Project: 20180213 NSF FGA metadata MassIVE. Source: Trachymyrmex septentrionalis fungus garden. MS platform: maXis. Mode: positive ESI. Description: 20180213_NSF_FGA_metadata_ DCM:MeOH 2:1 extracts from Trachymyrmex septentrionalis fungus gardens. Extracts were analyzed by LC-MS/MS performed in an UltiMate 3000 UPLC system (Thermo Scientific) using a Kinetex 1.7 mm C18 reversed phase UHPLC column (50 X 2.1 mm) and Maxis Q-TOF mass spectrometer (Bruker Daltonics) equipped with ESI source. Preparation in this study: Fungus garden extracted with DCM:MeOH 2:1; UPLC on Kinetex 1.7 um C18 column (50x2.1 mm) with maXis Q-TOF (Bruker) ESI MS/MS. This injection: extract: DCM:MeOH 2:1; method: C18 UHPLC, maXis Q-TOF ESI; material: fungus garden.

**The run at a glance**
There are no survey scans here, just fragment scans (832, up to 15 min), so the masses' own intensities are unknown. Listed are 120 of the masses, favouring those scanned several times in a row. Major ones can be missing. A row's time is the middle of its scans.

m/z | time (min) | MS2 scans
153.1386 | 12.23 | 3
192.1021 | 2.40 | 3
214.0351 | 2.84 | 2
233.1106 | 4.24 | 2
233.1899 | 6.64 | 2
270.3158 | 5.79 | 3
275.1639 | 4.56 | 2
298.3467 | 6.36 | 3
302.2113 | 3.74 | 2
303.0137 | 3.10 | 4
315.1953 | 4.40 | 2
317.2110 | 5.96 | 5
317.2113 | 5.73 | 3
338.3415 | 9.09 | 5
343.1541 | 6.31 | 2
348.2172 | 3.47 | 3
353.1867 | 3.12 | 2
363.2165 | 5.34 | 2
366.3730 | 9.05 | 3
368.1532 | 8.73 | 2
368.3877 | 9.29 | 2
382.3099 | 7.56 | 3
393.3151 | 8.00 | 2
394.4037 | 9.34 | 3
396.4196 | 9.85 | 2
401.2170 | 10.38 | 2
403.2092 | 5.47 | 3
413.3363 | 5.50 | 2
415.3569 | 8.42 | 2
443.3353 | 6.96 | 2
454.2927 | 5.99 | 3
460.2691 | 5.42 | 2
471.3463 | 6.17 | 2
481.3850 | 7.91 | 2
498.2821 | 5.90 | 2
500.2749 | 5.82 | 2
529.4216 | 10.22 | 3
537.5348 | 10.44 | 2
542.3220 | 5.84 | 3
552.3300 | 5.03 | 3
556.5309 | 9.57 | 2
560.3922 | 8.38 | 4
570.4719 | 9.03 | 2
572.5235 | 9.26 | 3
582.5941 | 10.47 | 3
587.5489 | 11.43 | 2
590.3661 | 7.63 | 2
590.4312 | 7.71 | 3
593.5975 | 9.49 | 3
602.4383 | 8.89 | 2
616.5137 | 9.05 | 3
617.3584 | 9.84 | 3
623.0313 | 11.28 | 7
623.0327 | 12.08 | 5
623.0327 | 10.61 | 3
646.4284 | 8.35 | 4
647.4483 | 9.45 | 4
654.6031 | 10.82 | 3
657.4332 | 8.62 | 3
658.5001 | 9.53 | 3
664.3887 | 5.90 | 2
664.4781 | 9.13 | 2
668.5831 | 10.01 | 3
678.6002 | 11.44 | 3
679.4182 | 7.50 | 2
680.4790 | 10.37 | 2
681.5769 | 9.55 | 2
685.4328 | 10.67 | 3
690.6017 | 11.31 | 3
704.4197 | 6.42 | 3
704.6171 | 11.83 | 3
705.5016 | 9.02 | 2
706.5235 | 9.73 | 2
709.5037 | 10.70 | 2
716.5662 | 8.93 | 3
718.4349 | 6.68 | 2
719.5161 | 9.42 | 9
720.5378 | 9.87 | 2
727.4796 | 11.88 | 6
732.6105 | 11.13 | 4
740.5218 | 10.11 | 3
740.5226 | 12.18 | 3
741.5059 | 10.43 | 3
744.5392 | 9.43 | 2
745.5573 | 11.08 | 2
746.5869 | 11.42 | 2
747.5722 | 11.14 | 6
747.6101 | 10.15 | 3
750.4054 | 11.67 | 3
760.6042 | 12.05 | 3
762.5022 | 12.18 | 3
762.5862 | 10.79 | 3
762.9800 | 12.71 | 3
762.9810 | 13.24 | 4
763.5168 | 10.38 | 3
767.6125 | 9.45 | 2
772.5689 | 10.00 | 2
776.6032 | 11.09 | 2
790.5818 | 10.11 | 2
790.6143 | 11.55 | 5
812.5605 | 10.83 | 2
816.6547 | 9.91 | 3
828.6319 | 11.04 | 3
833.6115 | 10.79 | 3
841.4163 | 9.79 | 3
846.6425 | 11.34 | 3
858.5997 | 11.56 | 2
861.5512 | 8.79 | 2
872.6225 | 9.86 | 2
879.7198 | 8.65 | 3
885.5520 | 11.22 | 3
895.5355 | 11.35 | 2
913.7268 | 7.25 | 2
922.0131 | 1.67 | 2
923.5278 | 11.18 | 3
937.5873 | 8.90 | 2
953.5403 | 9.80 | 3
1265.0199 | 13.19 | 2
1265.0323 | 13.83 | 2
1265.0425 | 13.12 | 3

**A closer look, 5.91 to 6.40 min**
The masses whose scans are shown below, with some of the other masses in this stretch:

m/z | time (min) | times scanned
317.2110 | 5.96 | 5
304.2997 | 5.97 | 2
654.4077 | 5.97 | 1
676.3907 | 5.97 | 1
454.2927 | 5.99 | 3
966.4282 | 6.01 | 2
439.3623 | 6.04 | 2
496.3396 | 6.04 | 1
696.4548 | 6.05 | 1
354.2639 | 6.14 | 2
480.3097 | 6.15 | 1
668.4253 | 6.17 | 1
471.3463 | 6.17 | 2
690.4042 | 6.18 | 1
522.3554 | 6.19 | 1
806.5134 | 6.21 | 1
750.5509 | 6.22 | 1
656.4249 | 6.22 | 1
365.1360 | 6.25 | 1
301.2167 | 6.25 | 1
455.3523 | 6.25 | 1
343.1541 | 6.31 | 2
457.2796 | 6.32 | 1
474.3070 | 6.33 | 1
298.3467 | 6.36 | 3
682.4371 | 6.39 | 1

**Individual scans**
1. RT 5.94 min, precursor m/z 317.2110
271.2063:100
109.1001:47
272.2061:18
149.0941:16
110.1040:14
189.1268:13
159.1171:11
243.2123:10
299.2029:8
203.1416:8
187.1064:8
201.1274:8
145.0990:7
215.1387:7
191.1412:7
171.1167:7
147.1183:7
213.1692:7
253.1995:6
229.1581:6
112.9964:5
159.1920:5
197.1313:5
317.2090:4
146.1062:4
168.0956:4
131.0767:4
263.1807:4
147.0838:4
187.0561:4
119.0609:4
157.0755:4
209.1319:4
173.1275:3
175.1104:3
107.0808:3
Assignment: Ion C20H29O3+, likely [M+H]+ of C20H28O3; structure open. Confidence 0.80.
Peaks: m/z 317.2090 precursor | m/z 271.2063 C19H27O+ (loss of CH2O2) | m/z 229.1581 C16H21O+ (loss of C4H8O2) | m/z 203.1416 C14H19O+ (loss of C6H10O2) | m/z 201.1274 C14H17O+ (loss of C6H12O2) | m/z 197.1313 C15H17+ (loss of C5H12O3) | m/z 191.1412 C13H19O+ (loss of C7H10O2) | m/z 189.1268 C13H17O+ (loss of C7H12O2) | m/z 171.1167 C13H15+ (loss of C7H14O3) | m/z 159.1171 C12H15+ (loss of C8H14O3) | m/z 109.1001 C8H13+

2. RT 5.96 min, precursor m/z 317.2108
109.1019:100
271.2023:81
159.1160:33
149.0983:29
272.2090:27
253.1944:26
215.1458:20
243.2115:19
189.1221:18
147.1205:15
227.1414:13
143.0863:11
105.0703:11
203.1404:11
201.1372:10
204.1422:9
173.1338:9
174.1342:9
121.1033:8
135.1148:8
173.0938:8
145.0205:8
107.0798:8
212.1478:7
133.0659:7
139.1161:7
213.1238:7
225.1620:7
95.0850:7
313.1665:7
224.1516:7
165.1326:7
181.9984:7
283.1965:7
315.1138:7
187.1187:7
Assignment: Ion C20H29O3+, likely [M+H]+ of C20H28O3; structure open. Confidence 0.80.
Peaks: m/z 253.1944 C19H25+ (loss of CH2O2 + H2O) | m/z 243.2115 C18H27+ (loss of C2H2O3) | m/z 227.1414 C16H19O+ (loss of C4H10O2) | m/z 225.1620 C17H21+ (loss of C3H8O3) | m/z 159.1160 C12H15+ (loss of C8H14O3) | m/z 143.0863 C11H11+ (loss of C9H18O3) | m/z 109.1019 C8H13+ | m/z 105.0703 C8H9+ | m/z 95.0850 C7H11+

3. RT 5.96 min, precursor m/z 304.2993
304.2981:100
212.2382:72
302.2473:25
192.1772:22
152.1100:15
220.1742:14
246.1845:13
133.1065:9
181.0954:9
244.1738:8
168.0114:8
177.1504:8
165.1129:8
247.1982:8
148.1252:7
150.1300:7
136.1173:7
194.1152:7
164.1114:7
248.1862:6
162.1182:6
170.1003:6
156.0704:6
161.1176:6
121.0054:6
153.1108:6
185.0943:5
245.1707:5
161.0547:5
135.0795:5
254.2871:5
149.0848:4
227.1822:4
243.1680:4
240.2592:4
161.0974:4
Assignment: Tentatively Benzododecinium, CCCCCCCCCCCC[N+](C)(C)Cc1ccccc1 or a related isomer (C21H38N, [M]+).

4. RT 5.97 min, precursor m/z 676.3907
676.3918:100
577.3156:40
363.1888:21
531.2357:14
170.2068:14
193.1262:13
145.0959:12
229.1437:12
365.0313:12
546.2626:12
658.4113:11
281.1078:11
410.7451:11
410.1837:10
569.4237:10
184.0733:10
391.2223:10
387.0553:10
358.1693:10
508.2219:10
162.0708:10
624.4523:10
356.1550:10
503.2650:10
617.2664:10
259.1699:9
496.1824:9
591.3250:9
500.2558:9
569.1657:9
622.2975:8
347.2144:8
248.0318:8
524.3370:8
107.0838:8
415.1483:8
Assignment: By mass alone: 145.0959 C6H13N2O2+. Formula: undetermined. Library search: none.

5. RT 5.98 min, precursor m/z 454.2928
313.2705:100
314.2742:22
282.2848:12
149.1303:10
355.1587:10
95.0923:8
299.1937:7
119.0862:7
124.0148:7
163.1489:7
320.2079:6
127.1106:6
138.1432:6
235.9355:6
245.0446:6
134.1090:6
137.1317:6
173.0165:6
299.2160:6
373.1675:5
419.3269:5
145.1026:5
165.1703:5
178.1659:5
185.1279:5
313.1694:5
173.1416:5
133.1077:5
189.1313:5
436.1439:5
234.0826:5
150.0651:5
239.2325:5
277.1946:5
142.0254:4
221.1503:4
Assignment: [M+H]+ of LPE 16:0, C21H44NO7P (rule-based lipid annotation).
Peaks: m/z 313.2705 C19H37O3+ (loss of C2H8NO4P) | m/z 163.1489 C12H19+ | m/z 142.0254 C2H9NO4P+ | m/z 137.1317 C10H17+ | m/z 127.1106 C8H15O+ | m/z 124.0148 C2H7NO3P+ | m/z 119.0862 C9H11+

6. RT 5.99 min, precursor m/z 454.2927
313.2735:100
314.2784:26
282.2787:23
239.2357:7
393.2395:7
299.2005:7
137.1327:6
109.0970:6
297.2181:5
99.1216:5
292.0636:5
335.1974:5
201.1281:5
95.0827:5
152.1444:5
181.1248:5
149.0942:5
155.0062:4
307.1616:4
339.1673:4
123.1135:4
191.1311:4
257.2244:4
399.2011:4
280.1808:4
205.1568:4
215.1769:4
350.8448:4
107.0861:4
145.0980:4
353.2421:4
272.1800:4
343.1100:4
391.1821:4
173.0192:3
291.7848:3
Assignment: Fragments are those of a lysophosphatidylethanolamine. Mass fits LPE 16:0, C21H44NO7P, as [M+H]+.
Peaks: m/z 393.2395 C19H38O6P+ (loss of C2H7NO) | m/z 335.1974 C16H32O5P+ (loss of C5H13NO2) | m/z 313.2735 C19H37O3+ (loss of C2H8NO4P) | m/z 297.2181 C14H34O4P+ (loss of C7H11NO3) | m/z 282.2787 C18H36NO+ (loss of C3H9O6P) | m/z 239.2357 C16H31O+ | m/z 201.1281 C14H17O+ | m/z 152.1444 C10H18N+ | m/z 137.1327 C10H17+

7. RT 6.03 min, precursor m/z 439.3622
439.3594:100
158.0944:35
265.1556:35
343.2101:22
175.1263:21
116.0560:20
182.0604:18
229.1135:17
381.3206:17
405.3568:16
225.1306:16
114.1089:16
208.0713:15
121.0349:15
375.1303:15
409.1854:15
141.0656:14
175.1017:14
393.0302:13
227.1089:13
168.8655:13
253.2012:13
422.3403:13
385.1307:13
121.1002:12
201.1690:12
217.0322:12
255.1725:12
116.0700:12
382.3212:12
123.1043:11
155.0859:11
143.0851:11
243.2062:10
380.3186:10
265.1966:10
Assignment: By mass alone: 155.0859 C12H11+, 143.0851 C11H11+, 116.0700 C5H10NO2+. Formula: undetermined. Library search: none.

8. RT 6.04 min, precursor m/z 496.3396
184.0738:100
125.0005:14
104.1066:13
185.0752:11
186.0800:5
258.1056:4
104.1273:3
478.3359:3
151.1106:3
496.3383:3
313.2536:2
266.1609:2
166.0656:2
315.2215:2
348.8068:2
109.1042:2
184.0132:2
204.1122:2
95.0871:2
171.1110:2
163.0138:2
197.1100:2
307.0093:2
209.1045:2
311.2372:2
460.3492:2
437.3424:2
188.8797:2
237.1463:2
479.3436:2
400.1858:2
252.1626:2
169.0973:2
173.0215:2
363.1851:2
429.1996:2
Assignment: Lipid: LPC 16:0 (C24H50NO7P, [M+H]+). Branching and the place of the chain on the backbone are not determined.
Peaks: m/z 496.3383 precursor | m/z 125.0005 C2H6O4P+ | m/z 104.1066 C5H14NO+

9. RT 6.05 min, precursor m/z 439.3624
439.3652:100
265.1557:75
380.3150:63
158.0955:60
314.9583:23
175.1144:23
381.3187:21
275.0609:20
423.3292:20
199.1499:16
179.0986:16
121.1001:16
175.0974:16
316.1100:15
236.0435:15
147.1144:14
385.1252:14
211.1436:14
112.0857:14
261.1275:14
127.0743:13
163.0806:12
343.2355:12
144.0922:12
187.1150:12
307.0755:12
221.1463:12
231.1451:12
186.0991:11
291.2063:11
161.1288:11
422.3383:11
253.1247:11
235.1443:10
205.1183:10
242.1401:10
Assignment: Tentative formulas, best first: C24H47N4O3+, score 0.50. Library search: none.

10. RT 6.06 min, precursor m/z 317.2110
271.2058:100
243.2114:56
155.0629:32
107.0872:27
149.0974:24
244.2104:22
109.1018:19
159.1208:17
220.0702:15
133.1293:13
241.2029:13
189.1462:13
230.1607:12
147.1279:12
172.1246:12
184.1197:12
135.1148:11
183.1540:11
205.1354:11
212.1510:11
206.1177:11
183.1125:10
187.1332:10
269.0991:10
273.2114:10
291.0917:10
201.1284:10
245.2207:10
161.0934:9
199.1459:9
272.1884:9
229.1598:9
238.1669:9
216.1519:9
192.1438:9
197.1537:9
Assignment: Ion C20H29O3+, likely [M+H]+ of C20H28O3; structure open. Much of the strong signal is not assigned to this ion.

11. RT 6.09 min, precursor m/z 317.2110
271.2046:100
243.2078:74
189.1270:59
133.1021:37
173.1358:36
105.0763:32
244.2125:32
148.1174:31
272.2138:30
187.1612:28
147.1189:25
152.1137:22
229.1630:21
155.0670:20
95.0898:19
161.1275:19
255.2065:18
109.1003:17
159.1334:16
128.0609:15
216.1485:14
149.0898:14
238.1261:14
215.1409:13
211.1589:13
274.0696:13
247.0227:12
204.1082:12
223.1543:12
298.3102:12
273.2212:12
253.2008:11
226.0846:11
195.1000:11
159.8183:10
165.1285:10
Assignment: Composition C20H29O3+; not identified further. Much of the strong signal is not assigned to this ion.

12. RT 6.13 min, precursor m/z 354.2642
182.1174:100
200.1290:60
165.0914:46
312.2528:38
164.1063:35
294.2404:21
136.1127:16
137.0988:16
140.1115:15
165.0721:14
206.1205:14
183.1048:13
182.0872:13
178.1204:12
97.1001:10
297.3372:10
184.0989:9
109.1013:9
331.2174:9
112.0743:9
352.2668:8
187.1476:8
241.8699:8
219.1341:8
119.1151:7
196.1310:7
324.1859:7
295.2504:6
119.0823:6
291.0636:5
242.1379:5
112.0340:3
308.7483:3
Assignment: Composition C20H36NO4+; not identified further. Confidence 1.00.
Peaks: m/z 312.2528 C18H34NO3+ (loss of C2H2O) | m/z 294.2404 C18H32NO2+ (loss of C2H4O2) | m/z 242.1379 C12H20NO4+ (loss of C8H16) | m/z 200.1290 C10H18NO3+ (loss of C10H18O) | m/z 187.1476 C14H19+ | m/z 182.1174 C10H16NO2+ (loss of C10H20O2) | m/z 165.0914 C10H13O2+ (loss of C10H23NO2) | m/z 164.1063 C10H14NO+ (loss of C10H22O3) | m/z 136.1127 C9H14N+ | m/z 112.0743 C6H10NO+ | m/z 109.1013 C8H13+ | m/z 97.1001 C7H13+

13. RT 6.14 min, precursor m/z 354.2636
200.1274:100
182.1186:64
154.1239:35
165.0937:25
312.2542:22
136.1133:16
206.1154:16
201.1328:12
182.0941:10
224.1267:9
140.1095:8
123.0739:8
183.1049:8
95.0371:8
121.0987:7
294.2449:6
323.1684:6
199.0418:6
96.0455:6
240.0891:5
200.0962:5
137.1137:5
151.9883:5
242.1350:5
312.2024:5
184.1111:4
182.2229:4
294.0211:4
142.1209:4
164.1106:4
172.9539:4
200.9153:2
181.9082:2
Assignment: Ion C20H36NO4+, likely [M+H]+ of C20H35NO4; structure open. Confidence 0.82.
Peaks: m/z 312.2542 C18H34NO3+ (loss of C2H2O) | m/z 224.1267 C12H18NO3+ (loss of C8H18O) | m/z 200.1274 C10H18NO3+ (loss of C10H18O) | m/z 184.1111 C13H14N+ | m/z 182.1186 C10H16NO2+ (loss of C10H20O2) | m/z 96.0455 C5H6NO+

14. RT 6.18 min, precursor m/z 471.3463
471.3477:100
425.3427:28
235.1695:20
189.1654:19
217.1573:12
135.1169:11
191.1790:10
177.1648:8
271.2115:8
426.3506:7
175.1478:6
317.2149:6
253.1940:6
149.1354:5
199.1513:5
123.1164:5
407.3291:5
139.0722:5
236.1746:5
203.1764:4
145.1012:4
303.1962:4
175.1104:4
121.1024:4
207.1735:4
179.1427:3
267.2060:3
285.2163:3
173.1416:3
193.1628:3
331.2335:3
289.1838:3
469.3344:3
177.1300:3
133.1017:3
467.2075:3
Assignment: [M+H]+ of C30H46O4; best candidate, uncertain: enoxolone, CC1(C(=O)O)CCC2(C)CCC3(C)C(=CC(=O)C4C5(C)CCC(O)C(C)(C)C5CCC43C)C2C1. Confidence 0.56.
Peaks: m/z 471.3477 precursor | m/z 425.3427 C29H45O2+ (loss of CH2O2) | m/z 407.3291 C29H43O+ (loss of CH2O2 + H2O) | m/z 303.1962 C19H27O3+ (loss of C11H20O) | m/z 253.1940 C19H25+ | m/z 235.1695 C15H23O2+ | m/z 217.1573 C15H21O+ | m/z 207.1735 C14H23O+ | m/z 191.1790 C14H23+ | m/z 179.1427 C12H19O+ | m/z 177.1648 C13H21+ | m/z 175.1478 C13H19+ | m/z 175.1104 C12H15O+ | m/z 145.1012 C11H13+ | m/z 135.1169 C10H15+ | m/z 133.1017 C10H13+ | m/z 123.1164 C9H15+
Chance of each structure for C30H46O4 [M+H]+: 56% enoxolone, CC1(C(=O)O)CCC2(C)CCC3(C)C(=CC(=O)C4C5(C)CCC(O)C(C)(C)C5CCC43C)C2C1 | 7% Obtusilin, CC1CCC2(C(=O)O)CCC3(C)C(=CC(=O)C4C5(C)CCC(O)C(C)(C)C5CCC43C)C2C1C | 5% CC1(C)CCC2(C(=O)O)CCC3(C)C(=CC(=O)C4C5(C)CCC(O)C(C)(C)C5CCC43C)C2C1 | 32% something else

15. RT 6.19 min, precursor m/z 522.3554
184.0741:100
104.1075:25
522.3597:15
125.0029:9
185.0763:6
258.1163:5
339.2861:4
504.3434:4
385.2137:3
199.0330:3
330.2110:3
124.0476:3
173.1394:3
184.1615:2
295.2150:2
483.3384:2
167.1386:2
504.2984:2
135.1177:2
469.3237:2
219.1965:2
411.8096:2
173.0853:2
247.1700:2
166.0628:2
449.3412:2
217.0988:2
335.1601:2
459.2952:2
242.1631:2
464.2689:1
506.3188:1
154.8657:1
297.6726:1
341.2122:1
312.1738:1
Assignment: LPC 18:1, C26H52NO7P, [M+H]+; lysophosphatidylcholine by its class-specific fragments.
Peaks: m/z 522.3597 precursor | m/z 339.2861 C21H39O3+ (loss of C5H14NO4P) | m/z 104.1075 C5H14NO+

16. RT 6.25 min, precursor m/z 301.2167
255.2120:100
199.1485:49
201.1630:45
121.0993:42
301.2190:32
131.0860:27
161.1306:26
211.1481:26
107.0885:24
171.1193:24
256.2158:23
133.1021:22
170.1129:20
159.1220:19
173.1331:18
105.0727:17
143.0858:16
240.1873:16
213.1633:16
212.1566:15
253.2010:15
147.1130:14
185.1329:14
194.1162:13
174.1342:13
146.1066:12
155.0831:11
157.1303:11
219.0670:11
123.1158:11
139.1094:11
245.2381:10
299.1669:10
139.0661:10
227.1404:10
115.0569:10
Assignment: Composition C20H29O2+; not identified further. Confidence 0.99.
Peaks: m/z 301.2190 precursor | m/z 255.2120 C19H27+ (loss of CH2O2) | m/z 213.1633 C16H21+ (loss of C4H8O2) | m/z 211.1481 C16H19+ (loss of C4H10O2) | m/z 201.1630 C15H21+ (loss of C5H8O2) | m/z 199.1485 C15H19+ (loss of C5H10O2) | m/z 185.1329 C14H17+ (loss of C6H12O2) | m/z 173.1331 C13H17+ (loss of C7H12O2) | m/z 143.0858 C11H11+ (loss of C9H18O2) | m/z 133.1021 C10H13+ (loss of C10H16O2) | m/z 131.0860 C10H11+ (loss of C10H18O2) | m/z 123.1158 C9H15+ (loss of C11H14O2)

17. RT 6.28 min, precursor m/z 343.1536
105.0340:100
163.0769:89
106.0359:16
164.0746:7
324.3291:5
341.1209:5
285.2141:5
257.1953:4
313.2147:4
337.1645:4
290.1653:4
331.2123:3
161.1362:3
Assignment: Composition C20H23O5+; not identified further. A better scan would help confirm this.

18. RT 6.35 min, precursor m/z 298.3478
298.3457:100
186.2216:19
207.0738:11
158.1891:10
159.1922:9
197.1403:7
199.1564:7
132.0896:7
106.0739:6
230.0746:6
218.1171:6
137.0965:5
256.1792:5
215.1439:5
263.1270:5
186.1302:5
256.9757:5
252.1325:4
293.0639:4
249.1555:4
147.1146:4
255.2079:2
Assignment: Tentative composition C20H44N+.

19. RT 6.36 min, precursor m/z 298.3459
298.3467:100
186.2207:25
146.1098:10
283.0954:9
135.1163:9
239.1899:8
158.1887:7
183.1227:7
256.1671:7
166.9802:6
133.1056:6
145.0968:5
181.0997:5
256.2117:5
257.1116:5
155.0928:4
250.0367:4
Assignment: Tentative composition C20H44N+.

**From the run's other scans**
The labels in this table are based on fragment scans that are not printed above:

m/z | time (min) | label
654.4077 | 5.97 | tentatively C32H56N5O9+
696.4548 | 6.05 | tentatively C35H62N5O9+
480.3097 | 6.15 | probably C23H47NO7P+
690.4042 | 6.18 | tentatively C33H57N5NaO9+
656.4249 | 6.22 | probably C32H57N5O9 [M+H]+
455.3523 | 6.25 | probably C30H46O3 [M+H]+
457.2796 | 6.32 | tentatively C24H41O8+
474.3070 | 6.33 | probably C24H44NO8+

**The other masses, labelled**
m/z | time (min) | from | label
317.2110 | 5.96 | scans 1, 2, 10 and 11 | probably C20H28O3 [M+H]+
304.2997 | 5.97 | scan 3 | tentatively Benzododecinium or an isomer, C21H38N [M]+, usually a lab contaminant
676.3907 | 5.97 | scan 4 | no label
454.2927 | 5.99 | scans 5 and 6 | LPE 16:0, C21H44NO7P [M+H]+
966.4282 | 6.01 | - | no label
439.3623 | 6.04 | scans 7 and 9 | no label
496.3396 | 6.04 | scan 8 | LPC 16:0, C24H50NO7P [M+H]+
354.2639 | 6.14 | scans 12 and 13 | probably C20H35NO4 [M+H]+
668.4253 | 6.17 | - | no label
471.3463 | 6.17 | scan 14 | tentatively enoxolone, C30H46O4 [M+H]+
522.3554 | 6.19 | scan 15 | LPC 18:1, C26H52NO7P [M+H]+
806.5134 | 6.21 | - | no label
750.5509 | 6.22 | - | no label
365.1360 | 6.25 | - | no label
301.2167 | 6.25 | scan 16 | C20H29O2+
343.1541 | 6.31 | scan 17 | probably C20H23O5+
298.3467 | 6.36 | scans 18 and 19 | tentatively C20H44N+
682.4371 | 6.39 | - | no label